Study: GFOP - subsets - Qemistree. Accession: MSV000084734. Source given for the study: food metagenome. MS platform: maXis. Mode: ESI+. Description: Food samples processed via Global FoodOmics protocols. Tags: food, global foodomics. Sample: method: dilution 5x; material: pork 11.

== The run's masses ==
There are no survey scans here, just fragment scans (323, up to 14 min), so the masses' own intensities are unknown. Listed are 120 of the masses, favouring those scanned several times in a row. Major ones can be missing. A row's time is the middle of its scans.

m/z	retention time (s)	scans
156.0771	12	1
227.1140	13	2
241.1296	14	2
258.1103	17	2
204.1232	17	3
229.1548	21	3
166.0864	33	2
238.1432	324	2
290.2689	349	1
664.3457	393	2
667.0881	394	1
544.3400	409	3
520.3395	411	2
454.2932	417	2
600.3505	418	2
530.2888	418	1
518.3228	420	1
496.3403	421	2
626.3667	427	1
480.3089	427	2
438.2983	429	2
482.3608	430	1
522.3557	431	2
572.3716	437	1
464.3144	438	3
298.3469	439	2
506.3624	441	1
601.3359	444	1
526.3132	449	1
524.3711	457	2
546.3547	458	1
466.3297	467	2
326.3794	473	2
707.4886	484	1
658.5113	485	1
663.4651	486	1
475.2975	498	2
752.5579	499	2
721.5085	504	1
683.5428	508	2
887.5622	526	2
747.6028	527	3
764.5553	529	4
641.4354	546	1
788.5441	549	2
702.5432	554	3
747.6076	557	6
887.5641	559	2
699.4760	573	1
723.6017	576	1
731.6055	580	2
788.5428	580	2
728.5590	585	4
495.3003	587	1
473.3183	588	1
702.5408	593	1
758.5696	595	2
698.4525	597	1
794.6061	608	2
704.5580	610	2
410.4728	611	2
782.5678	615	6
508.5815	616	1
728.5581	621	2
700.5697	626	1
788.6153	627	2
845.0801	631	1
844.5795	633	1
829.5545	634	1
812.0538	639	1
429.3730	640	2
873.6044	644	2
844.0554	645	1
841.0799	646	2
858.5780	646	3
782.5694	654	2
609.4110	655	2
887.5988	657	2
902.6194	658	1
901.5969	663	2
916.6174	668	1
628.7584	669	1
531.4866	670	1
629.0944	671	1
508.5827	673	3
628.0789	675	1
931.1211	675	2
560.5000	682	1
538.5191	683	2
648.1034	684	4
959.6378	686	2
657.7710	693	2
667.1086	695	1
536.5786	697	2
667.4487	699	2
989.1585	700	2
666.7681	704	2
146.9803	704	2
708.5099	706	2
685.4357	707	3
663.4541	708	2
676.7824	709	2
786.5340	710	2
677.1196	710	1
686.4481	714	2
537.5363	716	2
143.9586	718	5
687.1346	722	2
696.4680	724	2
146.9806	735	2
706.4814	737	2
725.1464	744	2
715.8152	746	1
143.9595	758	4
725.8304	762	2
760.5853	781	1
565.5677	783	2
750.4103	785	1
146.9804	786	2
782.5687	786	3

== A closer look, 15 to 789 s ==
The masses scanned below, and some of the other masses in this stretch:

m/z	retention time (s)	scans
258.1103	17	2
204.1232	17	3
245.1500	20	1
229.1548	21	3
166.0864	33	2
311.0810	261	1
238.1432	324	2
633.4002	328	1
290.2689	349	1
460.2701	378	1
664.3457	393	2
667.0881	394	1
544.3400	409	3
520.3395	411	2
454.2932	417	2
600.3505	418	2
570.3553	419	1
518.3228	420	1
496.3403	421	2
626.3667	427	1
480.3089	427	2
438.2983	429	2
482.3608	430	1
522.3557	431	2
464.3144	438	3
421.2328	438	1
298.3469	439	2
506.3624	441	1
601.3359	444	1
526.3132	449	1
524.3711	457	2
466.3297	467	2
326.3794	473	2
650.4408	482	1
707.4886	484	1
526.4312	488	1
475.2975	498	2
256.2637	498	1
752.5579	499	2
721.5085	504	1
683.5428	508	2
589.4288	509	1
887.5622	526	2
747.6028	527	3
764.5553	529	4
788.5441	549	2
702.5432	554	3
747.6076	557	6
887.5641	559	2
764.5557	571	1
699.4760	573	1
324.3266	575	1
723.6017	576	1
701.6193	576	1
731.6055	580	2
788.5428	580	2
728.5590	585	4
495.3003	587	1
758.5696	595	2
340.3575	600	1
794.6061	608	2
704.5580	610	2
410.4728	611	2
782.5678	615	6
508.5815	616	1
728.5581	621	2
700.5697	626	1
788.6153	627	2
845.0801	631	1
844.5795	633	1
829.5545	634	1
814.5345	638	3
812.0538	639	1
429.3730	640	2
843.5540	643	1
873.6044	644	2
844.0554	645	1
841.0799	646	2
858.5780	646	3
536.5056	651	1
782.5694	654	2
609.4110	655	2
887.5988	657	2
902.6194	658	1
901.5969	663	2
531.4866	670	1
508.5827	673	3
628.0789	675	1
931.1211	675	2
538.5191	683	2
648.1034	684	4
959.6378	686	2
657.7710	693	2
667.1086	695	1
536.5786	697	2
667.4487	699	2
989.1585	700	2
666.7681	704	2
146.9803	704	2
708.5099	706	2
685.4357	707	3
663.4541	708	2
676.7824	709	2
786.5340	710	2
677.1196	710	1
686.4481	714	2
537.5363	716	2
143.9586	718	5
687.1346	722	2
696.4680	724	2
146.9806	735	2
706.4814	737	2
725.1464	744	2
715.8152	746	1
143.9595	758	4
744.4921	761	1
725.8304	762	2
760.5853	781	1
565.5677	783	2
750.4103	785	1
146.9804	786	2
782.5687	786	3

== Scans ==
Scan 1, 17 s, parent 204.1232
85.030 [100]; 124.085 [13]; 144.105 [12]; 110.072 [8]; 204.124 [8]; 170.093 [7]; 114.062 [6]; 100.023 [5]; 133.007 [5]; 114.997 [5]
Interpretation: The ion is C9H18NO4+. This scan alone may not settle the call.
Annotated peaks: m/z 204.124 C9H18NO4+ precursor | m/z 85.030 C4H5O2+

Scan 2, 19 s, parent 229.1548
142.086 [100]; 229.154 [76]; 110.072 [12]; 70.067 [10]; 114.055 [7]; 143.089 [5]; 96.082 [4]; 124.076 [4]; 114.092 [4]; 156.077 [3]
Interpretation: [M]+ of C11H21N2O3; best candidate, uncertain: Tmap, CC(C(=O)N1CCCC1C(=O)[O-])[N+](C)(C)C.
Annotated peaks: m/z 229.154 C11H21N2O3+ precursor | m/z 142.086 C7H12NO2+ loss of C4H9NO | m/z 124.076 C7H10NO+ | m/z 114.055 C5H8NO2+ | m/z 96.082 C6H10N+
Possible structures (probability): Tmap, CC(C(=O)N1CCCC1C(=O)[O-])[N+](C)(C)C as [M]+: 0.67 | C[N+](C)(C)CCC(=O)N1CCCC1C(=O)O as [M]+ (in silico): 0.03 | not listed: 0.30

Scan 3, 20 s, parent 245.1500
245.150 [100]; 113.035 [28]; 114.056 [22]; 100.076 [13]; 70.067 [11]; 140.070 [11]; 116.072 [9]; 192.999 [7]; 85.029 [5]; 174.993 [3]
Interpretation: Ion C11H21N2O4+, likely [M]+ of C11H21N2O4; structure open. Class: Carboxylic acids and derivatives. This scan alone may not settle the call.
Annotated peaks: m/z 245.150 C11H21N2O4+ precursor | m/z 140.070 C7H10NO2+ | m/z 114.056 C5H8NO2+ | m/z 113.035 C4H5N2O2+ | m/z 100.076 C5H10NO+ | m/z 85.029 C4H5O2+
Possible structures for C11H21N2O4 [M]+ (probability): C[N+](C)(C)C(CO)C(=O)N1CCCC1C(=O)O (in silico): 0.16 | not listed: 0.84

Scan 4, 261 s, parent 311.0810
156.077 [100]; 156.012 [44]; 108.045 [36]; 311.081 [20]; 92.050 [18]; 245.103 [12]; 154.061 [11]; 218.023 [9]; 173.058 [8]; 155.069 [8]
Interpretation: Likely Sulfadimethoxine, COc1cc(NS(=O)(=O)c2ccc(N)cc2)nc(OC)n1 (C12H14N4O4S, [M+H]+). Class: Benzene and substituted derivatives.
Annotated peaks: m/z 311.081 C12H15N4O4S+ precursor | m/z 245.103 C12H13N4O2+ loss of H2O2S | m/z 218.023 C6H8N3O4S+ (piece *S(=O)(=O)Nc1cc(OC)nc(OC)n1) | m/z 156.077 C6H10N3O2+ (piece *Nc1cc(OC)nc(OC)n1) | m/z 156.012 C6H6NO2S+ (piece *S(=O)(=O)c1ccc(N)cc1) | m/z 154.061 C6H8N3O2+ (piece *Nc1cc(OC)nc(OC)n1) | m/z 108.045 C6H6NO+ | m/z 92.050 C6H6N+ (piece *c1ccc(N)cc1)
Possible structures for C12H14N4O4S [M+H]+ (probability): Sulfadimethoxine, COc1cc(NS(=O)(=O)c2ccc(N)cc2)nc(OC)n1: 0.79 | sulphamoprine, COc1cc(OC)nc(NS(=O)(=O)c2ccc(N)cc2)n1: 0.09 | Sulfadoxine, COc1ncnc(NS(=O)(=O)c2ccc(N)cc2)c1OC: 0.05 | not listed: 0.07

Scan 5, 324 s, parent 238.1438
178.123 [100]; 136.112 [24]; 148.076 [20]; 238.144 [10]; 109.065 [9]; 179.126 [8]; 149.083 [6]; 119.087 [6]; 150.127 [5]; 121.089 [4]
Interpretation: Ion C13H20NO3+, likely [M+H]+ of C13H19NO3; structure open.
Annotated peaks: m/z 238.144 C13H20NO3+ precursor | m/z 178.123 C11H16NO+ loss of C2H4O2 | m/z 148.076 C9H10NO+ loss of C4H10O2 | m/z 136.112 C9H14N+ | m/z 119.087 C9H11+ | m/z 109.065 C7H9O+

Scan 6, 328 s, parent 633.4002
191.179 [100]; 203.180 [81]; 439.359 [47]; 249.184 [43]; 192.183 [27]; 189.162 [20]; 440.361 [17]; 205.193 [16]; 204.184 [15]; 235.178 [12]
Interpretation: Ion C36H57O9+, likely [M+H]+ of C36H56O9; structure open. This scan alone may not settle the call.
Annotated peaks: m/z 439.359 C30H47O2+ | m/z 203.180 C15H23+ | m/z 191.179 C14H23+

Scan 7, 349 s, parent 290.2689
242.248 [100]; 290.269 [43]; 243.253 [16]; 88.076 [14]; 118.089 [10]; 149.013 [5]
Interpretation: Ion C16H36NO3+, likely [M+H]+ of C16H35NO3; structure open. Class: Organonitrogen compounds.
Annotated peaks: m/z 290.269 C16H36NO3+ precursor | m/z 242.248 C15H32NO+ loss of CH4O2 | m/z 88.076 C4H10NO+
Possible structures for C16H35NO3 [M+H]+ (probability): N,N-bis(2-hydroxyethyl)dodecan-1-amine oxide, CCCCCCCCCCCC[N+]([O-])(CCO)CCO: 0.46 | not listed: 0.54

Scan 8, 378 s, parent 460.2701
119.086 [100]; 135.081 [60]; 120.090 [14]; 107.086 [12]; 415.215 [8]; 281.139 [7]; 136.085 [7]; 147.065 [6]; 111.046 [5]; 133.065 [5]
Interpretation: Small ions: 135.081 C9H11O+, 119.086 C9H11+. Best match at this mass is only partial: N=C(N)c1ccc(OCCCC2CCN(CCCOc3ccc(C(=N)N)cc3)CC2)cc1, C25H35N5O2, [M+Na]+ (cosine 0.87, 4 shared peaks).

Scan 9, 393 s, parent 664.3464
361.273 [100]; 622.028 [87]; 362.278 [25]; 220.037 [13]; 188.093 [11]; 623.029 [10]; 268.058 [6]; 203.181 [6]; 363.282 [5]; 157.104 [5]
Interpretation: Ion C31H55NO12P+, likely [M+H]+ of C31H54NO12P; structure open.

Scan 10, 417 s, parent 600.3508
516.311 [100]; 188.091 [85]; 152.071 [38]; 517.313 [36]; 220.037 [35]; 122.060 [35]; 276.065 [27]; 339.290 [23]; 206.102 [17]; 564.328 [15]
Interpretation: Small ions: 152.071 C8H10NO2+, 122.060 C7H8NO+.

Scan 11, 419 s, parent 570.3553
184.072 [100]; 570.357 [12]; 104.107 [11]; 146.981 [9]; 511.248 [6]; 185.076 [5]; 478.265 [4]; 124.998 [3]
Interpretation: The ion is C30H53NO7P+. This scan alone may not settle the call.

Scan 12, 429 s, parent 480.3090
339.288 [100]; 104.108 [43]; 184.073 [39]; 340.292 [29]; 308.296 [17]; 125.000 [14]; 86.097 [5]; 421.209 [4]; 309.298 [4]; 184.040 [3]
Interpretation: The ion is C23H47NO7P+.

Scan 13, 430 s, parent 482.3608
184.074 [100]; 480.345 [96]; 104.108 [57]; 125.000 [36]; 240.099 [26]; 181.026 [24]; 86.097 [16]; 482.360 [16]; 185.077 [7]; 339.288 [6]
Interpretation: Probably LPC O-16:0, C24H52NO6P, as [M+H]+.
Annotated peaks: m/z 482.360 C24H53NO6P+ precursor | m/z 240.099 C8H19NO5P+ | m/z 181.026 C5H10O5P+ | m/z 125.000 C2H6O4P+ | m/z 104.108 C5H14NO+ | m/z 86.097 C5H12N+

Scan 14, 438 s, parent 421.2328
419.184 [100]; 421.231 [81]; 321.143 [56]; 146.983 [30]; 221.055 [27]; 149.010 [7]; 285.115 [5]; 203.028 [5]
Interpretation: The ion is C18H39NaO7P+. Class: Organic phosphoric acids and derivatives.
Annotated peaks: m/z 421.231 C18H39NaO7P+ precursor | m/z 321.143 C12H27NaO6P+ | m/z 221.055 C6H15NaO5P+ | m/z 146.983 C2H5NaO4P+

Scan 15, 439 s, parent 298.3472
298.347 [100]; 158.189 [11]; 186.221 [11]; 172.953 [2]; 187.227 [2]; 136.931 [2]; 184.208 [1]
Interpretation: The ion is C20H44N+. This scan alone may not settle the call.

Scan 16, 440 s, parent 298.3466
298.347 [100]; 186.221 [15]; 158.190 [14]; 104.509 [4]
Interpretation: The ion is C20H44N+. Class: Organonitrogen compounds.
Annotated peaks: m/z 298.347 C20H44N+ precursor | m/z 186.221 C12H28N+ | m/z 158.190 C10H24N+

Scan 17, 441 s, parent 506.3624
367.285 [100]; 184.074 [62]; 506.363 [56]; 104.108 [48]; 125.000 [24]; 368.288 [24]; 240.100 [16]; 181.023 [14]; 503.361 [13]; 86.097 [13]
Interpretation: The ion is C26H53NO6P+.

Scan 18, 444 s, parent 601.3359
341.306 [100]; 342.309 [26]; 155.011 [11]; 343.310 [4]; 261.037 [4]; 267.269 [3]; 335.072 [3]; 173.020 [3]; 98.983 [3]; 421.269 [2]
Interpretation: Probably LPI 18:0, C27H53O12P, as [M+H]+.
Annotated peaks: m/z 341.306 C21H41O3+ | m/z 155.011 C3H8O5P+

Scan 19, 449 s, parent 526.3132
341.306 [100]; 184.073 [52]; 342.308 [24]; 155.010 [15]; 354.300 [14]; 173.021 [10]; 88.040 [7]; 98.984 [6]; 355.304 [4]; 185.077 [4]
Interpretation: A weak lead: LPS 18:0, C24H48NO9P, [M+H]+.
Annotated peaks: m/z 341.306 C21H41O3+ | m/z 173.021 C3H10O6P+ | m/z 155.010 C3H8O5P+ | m/z 98.984 H4O4P+ | m/z 88.040 C3H6NO2+

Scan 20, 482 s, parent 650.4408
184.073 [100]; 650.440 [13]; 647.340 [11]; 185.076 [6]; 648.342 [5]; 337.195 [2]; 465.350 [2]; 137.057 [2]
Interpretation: A weak lead: PC 25:1;O, C33H64NO9P, [M+H]+.

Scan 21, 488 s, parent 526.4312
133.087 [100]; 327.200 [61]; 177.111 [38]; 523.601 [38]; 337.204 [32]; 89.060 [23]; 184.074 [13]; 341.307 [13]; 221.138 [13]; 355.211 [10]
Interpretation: Best ion formula, uncertain: C27H60NO8+. This scan alone may not settle the call.

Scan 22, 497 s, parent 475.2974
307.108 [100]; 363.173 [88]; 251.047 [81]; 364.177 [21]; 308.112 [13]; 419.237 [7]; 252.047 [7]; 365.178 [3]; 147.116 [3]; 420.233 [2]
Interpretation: Ion C28H44O4P+, likely [M+H]+ of C28H43O4P; structure open. Class: Organic phosphoric acids and derivatives.
Annotated peaks: m/z 419.237 C24H36O4P+ loss of C4H8 | m/z 363.173 C20H28O4P+ | m/z 251.047 C12H12O4P+

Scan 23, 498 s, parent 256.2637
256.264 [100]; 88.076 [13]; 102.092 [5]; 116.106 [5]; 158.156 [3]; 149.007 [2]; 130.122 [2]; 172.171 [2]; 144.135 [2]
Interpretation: Tentatively Palmitamide, CCCCCCCCCCCCCCCC(N)=O or a related isomer (C16H33NO, [M+H]+). Class: Fatty Acyls. This scan alone may not settle the call.
Annotated peaks: m/z 256.264 C16H34NO+ precursor | m/z 172.171 C10H22NO+ loss of C6H12 | m/z 116.106 C6H14NO+ | m/z 102.092 C5H12NO+ | m/z 88.076 C4H10NO+
Possible structures for C16H33NO [M+H]+ (probability): Palmitamide, CCCCCCCCCCCCCCCC(N)=O: 0.44 | N-methylpentadecanamide, CCCCCCCCCCCCCCC(=O)NC: 0.04 | not listed: 0.52

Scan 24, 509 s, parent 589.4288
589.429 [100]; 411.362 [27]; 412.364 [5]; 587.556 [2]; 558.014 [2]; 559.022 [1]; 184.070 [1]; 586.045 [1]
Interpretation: Tentatively CCCCCCCCCCCCCCOCCOCCOCCOCCOCCOCCOCCOCCO or a related isomer (C30H62O9, [M+Na]+). Class: Organooxygen compounds. Another ion of the same compound would help confirm this.

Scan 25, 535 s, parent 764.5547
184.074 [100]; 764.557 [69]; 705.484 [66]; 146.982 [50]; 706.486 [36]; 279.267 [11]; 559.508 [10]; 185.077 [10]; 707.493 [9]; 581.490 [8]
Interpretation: Best ion formula, uncertain: C42H80NNaO7P+.
Annotated peaks: m/z 764.557 C42H80NNaO7P+ precursor | m/z 705.484 C39H71NaO7P+ loss of C3H9N | m/z 279.267 C17H36NaO+ | m/z 146.982 C2H5NaO4P+

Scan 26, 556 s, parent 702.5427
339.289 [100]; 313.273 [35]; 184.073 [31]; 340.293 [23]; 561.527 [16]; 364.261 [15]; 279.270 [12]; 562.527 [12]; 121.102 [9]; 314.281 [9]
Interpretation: The ion is C39H77NO7P+.

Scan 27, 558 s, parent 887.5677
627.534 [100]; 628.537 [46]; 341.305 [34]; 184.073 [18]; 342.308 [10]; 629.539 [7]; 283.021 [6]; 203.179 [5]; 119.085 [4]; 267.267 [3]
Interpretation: The ion is C47H84O13P+.

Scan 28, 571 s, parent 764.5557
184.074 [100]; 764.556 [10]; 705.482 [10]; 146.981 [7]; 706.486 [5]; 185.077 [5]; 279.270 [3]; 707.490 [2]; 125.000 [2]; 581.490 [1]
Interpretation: Best ion formula, uncertain: C42H80NNaO7P+.
Annotated peaks: m/z 764.556 C42H80NNaO7P+ precursor | m/z 705.482 C39H71NaO7P+ loss of C3H9N | m/z 146.981 C2H5NaO4P+

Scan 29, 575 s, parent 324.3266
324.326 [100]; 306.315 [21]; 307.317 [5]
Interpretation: The ion is C21H42NO+. This scan alone may not settle the call.

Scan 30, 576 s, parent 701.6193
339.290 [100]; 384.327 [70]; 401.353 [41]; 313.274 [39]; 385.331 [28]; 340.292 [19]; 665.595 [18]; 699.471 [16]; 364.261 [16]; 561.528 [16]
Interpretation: Ion C44H81N2O4+, likely [M+H]+ of C44H80N2O4; structure open. This scan alone may not settle the call.
Annotated peaks: m/z 401.353 C26H45N2O+ | m/z 384.327 C26H42NO+ | m/z 364.261 C22H36O4+• | m/z 339.290 C21H39O3+ | m/z 313.274 C19H37O3+
Possible structures for C44H80N2O4 [M+H]+ (probability): CCCCCCC(O)CCCCCCCCCCC(=O)NCc1cccc(CNC(=O)CCCCCCCCCCC(O)CCCCCC)c1: 0.10 | CCCCCCC(O)CCCCCCCCCCC(=O)NCc1ccc(CNC(=O)CCCCCCCCCCC(O)CCCCCC)cc1: 0.05 | not listed: 0.85

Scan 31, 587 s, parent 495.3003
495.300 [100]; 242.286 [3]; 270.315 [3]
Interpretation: Best ion formula, uncertain: C33H39N2O2+. This scan alone may not settle the call.

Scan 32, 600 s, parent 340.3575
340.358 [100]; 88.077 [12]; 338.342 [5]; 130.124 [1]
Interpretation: Best ion formula, uncertain: C22H46NO+.

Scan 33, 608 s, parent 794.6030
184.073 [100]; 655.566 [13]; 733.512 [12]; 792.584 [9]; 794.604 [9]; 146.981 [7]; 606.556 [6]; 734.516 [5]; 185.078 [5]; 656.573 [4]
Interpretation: Best ion formula, uncertain: C46H85NO7P+. Class: Glycerophospholipids.
Annotated peaks: m/z 794.604 C46H85NO7P+ precursor | m/z 656.573 C39H79NO4P+ | m/z 655.566 C43H75O4+

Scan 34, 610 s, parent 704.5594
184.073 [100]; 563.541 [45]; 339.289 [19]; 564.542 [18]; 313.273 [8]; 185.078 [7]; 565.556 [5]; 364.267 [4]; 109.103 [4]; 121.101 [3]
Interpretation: Best ion formula, uncertain: C39H79NO7P+. Class: Glycerophospholipids.
Annotated peaks: m/z 565.556 C37H73O3+ | m/z 563.541 C37H71O3+

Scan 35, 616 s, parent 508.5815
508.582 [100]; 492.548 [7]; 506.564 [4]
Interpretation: Best ion formula, uncertain: C35H74N+. This scan alone may not settle the call.

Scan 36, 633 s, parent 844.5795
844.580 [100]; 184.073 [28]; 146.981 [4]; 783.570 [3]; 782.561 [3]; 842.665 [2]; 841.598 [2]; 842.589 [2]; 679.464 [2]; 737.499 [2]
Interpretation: Best ion formula, uncertain: C47H84NNaO8P+. Another ion of the same compound would help confirm this.
Annotated peaks: m/z 844.580 C47H84NNaO8P+ precursor | m/z 783.570 C46H81NaO6P+ loss of CH3NO2 | m/z 782.561 C46H80NaO6P+• | m/z 146.981 C2H5NaO4P+

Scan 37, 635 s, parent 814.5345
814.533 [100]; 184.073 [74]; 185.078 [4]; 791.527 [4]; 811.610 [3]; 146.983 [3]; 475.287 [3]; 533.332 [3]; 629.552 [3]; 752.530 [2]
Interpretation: Best ion formula, uncertain: C45H78NNaO8P+. Class: Glycerophospholipids. Another ion of the same compound would help confirm this.
Annotated peaks: m/z 814.533 C45H78NNaO8P+ precursor | m/z 146.983 C2H5NaO4P+

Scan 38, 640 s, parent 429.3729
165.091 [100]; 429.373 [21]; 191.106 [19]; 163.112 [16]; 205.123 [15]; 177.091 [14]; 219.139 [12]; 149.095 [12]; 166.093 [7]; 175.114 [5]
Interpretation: The ion is C29H49O2+. Class: Prenol lipids. This scan alone may not settle the call.
Annotated peaks: m/z 429.373 C29H49O2+ precursor | m/z 219.139 C14H19O2+ | m/z 205.123 C13H17O2+ | m/z 177.091 C11H13O2+ | m/z 165.091 C10H13O2+ | m/z 163.112 C11H15O+

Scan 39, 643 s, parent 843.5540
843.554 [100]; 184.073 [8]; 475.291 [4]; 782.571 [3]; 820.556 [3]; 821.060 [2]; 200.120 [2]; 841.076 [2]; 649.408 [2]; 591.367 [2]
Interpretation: No confident match or formula.

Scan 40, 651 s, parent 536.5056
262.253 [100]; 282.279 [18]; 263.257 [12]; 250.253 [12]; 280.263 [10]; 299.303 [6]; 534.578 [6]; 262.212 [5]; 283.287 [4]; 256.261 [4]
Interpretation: A weak lead: Cer 34:2;O2, C34H65NO3, [M+H]+.
Annotated peaks: m/z 282.279 C18H36NO+ | m/z 280.263 C18H34NO+ | m/z 262.253 C18H32N+ | m/z 250.253 C17H32N+

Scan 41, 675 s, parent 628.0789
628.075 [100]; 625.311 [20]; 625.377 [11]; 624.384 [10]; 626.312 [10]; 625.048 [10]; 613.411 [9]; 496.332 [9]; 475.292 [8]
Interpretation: Likely inorganic or metal-containing ion. This scan alone may not settle the call.

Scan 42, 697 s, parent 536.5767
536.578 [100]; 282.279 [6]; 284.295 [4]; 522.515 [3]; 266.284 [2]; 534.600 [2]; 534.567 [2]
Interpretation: Best ion formula, uncertain: C36H74NO+.

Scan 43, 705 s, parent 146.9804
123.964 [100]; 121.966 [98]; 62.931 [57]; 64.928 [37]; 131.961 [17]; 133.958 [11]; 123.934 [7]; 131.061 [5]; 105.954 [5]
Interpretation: Likely inorganic or metal-containing ion.

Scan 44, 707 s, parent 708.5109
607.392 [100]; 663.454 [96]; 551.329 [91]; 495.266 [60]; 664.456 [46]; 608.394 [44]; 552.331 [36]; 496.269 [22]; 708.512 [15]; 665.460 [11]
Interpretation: Precursor loses C2H7N to 663.454. Formula candidates: C46H66N3O3+ 0.09.

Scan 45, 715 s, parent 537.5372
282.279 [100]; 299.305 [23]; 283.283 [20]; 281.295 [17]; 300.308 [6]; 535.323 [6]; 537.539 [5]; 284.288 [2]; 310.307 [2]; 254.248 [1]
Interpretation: Tentatively N-[2-(hexadecanoylamino)ethyl]hexadecanamide, CCCCCCCCCCCCCCCC(=O)NCCNC(=O)CCCCCCCCCCCCCCC or a related isomer (C34H68N2O2, [M+H]+). Class: Fatty Acyls.
Annotated peaks: m/z 537.539 C34H69N2O2+ precursor | m/z 282.279 C18H36NO+ | m/z 281.295 C18H37N2+

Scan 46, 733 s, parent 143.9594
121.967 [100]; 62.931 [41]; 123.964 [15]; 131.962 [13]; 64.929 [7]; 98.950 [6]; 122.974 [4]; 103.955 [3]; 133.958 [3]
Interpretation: Likely inorganic or metal-containing ion.

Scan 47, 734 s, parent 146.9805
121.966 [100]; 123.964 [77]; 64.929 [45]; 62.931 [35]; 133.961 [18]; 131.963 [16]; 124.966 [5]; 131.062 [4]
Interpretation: Likely inorganic or metal-containing ion.

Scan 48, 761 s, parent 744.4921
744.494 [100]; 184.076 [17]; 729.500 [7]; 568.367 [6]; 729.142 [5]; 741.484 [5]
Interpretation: Best ion formula, uncertain: C41H72NNaO7P+. Class: Glycerophospholipids. This scan alone may not settle the call.
Annotated peaks: m/z 744.494 C41H72NNaO7P+ precursor | m/z 568.367 C33H54NaO4P+•

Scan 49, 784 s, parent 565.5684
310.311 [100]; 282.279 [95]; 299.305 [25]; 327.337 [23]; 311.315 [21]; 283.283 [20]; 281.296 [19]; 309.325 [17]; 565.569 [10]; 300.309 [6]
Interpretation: Tentatively N-[2-(hexadecanoylamino)ethyl]octadecanamide, CCCCCCCCCCCCCCCCCC(=O)NCCNC(=O)CCCCCCCCCCCCCCC or a related isomer (C36H72N2O2, [M+H]+). Class: Fatty Acyls.
Annotated peaks: m/z 565.569 C36H73N2O2+ precursor | m/z 327.337 C20H43N2O+ | m/z 310.311 C20H40NO+ | m/z 282.279 C18H36NO+ | m/z 281.296 C18H37N2+

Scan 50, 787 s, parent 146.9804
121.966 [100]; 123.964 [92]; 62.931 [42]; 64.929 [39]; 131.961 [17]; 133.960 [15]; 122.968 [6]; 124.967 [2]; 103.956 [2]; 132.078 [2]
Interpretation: Likely inorganic or metal-containing ion.

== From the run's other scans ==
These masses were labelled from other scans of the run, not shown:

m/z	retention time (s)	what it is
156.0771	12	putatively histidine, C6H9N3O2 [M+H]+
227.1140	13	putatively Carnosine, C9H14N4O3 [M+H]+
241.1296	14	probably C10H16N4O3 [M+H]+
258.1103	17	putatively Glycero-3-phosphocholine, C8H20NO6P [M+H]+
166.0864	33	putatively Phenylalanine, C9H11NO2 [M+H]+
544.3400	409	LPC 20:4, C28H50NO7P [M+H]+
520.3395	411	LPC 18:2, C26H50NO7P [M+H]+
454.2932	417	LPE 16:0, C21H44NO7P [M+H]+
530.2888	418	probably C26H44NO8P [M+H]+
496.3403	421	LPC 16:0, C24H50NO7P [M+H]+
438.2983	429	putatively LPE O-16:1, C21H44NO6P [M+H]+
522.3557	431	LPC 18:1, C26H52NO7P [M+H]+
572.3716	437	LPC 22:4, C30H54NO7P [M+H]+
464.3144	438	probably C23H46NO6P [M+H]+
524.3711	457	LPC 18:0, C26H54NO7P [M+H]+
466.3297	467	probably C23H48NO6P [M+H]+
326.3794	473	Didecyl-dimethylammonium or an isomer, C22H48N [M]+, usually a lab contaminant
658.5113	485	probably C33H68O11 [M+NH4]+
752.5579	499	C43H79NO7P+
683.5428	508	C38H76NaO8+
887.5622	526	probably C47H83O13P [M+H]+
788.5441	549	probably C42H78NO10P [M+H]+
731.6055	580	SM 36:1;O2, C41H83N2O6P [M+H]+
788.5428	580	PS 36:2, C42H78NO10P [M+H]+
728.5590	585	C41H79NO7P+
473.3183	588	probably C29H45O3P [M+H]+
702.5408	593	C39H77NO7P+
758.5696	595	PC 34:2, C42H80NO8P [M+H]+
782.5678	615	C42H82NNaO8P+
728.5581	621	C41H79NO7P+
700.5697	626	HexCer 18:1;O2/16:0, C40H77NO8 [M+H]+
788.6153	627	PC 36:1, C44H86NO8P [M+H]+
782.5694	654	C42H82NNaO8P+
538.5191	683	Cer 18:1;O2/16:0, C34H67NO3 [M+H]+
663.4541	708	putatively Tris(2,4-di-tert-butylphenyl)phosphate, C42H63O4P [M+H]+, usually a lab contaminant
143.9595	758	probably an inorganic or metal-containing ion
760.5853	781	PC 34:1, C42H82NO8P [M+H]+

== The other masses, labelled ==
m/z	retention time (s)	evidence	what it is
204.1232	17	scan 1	probably C9H18NO4+
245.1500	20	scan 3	probably C11H21N2O4 [M]+
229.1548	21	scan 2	tentatively Tmap, C11H21N2O3 [M]+
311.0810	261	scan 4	likely Sulfadimethoxine, C12H14N4O4S [M+H]+, often an added standard
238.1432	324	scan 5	probably C13H19NO3 [M+H]+
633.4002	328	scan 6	probably C36H56O9 [M+H]+
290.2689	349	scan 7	probably C16H35NO3 [M+H]+
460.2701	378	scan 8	no label
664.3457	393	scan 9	probably C31H54NO12P [M+H]+
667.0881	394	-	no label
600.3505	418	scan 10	no label
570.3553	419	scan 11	probably C30H53NO7P+
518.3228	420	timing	probably [M+Na]+ of the molecule that gives 496.3403 (LPC 16:0)
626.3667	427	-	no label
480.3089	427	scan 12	probably C23H47NO7P+
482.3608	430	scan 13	likely LPC O-16:0, C24H52NO6P [M+H]+
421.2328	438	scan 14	C18H39NaO7P+
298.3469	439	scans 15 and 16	probably C20H44N+
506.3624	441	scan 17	probably C26H53NO6P+
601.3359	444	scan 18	likely LPI 18:0, C27H53O12P [M+H]+
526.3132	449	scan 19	tentatively LPS 18:0, C24H48NO9P [M+H]+
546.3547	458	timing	probably [M+Na]+ of the molecule that gives 524.3711 (LPC 18:0)
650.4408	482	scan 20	tentatively PC 25:1;O, C33H64NO9P [M+H]+
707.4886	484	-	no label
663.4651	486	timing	probably [M+Na]+ of the molecule that gives 658.5113 (C33H68O11)
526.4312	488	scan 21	tentatively C27H60NO8+
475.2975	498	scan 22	probably C28H43O4P [M+H]+
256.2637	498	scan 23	tentatively Palmitamide or an isomer, C16H33NO [M+H]+, usually a lab contaminant
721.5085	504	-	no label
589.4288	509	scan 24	tentatively CCCCCCCCCCCCCCOCCOCCOCCOCCOCCOCCOCCOCCO or an isomer, C30H62O9 [M+Na]+, usually a lab contaminant
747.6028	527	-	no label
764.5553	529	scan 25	tentatively C42H80NNaO7P+
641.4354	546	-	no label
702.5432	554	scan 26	probably C39H77NO7P+
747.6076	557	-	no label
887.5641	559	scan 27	probably C47H84O13P+
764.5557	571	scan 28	tentatively C42H80NNaO7P+
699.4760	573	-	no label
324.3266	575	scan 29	probably C21H42NO+
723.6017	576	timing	probably [M+Na]+ of the molecule that gives 701.6193 (C44H80N2O4)
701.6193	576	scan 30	probably C44H80N2O4 [M+H]+
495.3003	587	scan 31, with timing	tentatively C33H39N2O2+, though it may just be [M+Na]+ of the molecule that gives 473.3183 (C29H45O3P)
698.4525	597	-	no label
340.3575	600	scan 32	tentatively C22H46NO+
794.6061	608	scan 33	tentatively C46H85NO7P+
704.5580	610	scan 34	tentatively C39H79NO7P+
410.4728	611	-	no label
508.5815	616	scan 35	tentatively C35H74N+
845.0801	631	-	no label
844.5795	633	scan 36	tentatively C47H84NNaO8P+
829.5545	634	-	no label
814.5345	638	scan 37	tentatively C45H78NNaO8P+
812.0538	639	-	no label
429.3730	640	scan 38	probably C29H49O2+
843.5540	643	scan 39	no label
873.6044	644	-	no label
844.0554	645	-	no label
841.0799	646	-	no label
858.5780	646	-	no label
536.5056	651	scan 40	tentatively Cer 34:2;O2, C34H65NO3 [M+H]+
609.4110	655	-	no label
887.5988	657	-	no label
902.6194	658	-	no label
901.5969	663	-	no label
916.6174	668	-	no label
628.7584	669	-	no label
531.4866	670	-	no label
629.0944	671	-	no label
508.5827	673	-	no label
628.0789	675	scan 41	probably an inorganic or metal-containing ion
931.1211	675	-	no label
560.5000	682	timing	probably [M+Na]+ of the molecule that gives 538.5191 (Cer 18:1;O2/16:0)
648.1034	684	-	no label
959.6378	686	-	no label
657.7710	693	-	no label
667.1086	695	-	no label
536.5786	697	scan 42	tentatively C36H74NO+
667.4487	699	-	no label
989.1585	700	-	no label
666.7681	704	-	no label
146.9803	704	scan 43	probably an inorganic or metal-containing ion
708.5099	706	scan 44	no label
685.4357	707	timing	probably [M+Na]+ of the molecule that gives 663.4541 (putatively Tris(2,4-di-tert-butylphenyl)phosphate), usually a lab contaminant
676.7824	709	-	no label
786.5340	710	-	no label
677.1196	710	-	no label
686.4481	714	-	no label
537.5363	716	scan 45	tentatively N-[2-(hexadecanoylamino)ethyl]hexadecanamide or an isomer, C34H68N2O2 [M+H]+, usually a lab contaminant
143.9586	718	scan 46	probably an inorganic or metal-containing ion
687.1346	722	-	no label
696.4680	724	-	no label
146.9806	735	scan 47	probably an inorganic or metal-containing ion
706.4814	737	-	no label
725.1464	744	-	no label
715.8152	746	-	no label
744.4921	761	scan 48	tentatively C41H72NNaO7P+
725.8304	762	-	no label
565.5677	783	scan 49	tentatively N-[2-(hexadecanoylamino)ethyl]octadecanamide or an isomer, C36H72N2O2 [M+H]+, usually a lab contaminant
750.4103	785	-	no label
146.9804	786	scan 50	probably an inorganic or metal-containing ion
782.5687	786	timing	probably [M+Na]+ of the molecule that gives 760.5853 (PC 34:1)

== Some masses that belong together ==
- At 421 s, 2 masses probably come from one molecule, LPC 16:0 (C24H50NO7P): 496.3403 [M+H]+ and 518.3228 [M+Na]+.
- At 457 s, 2 masses probably come from one molecule, LPC 18:0 (C26H54NO7P): 524.3711 [M+H]+ and 546.3547 [M+Na]+.
- At 485 s, 2 masses probably come from one molecule, C33H68O11: 658.5113 [M+NH4]+ and 663.4651 [M+Na]+.
- At 576 s, 2 masses probably come from one molecule, C44H80N2O4: 701.6193 [M+H]+ and 723.6017 [M+Na]+.
- At 683 s, 2 masses probably come from one molecule, Cer 18:1;O2/16:0 (C34H67NO3): 538.5191 [M+H]+ and 560.5000 [M+Na]+.
- At 708 s, 2 masses probably come from one molecule, putatively Tris(2,4-di-tert-butylphenyl)phosphate (C42H63O4P), usually a lab contaminant: 663.4541 [M+H]+ and 685.4357 [M+Na]+.
- At 781 s, 2 masses probably come from one molecule, PC 34:1 (C42H82NO8P): 760.5853 [M+H]+ and 782.5687 [M+Na]+.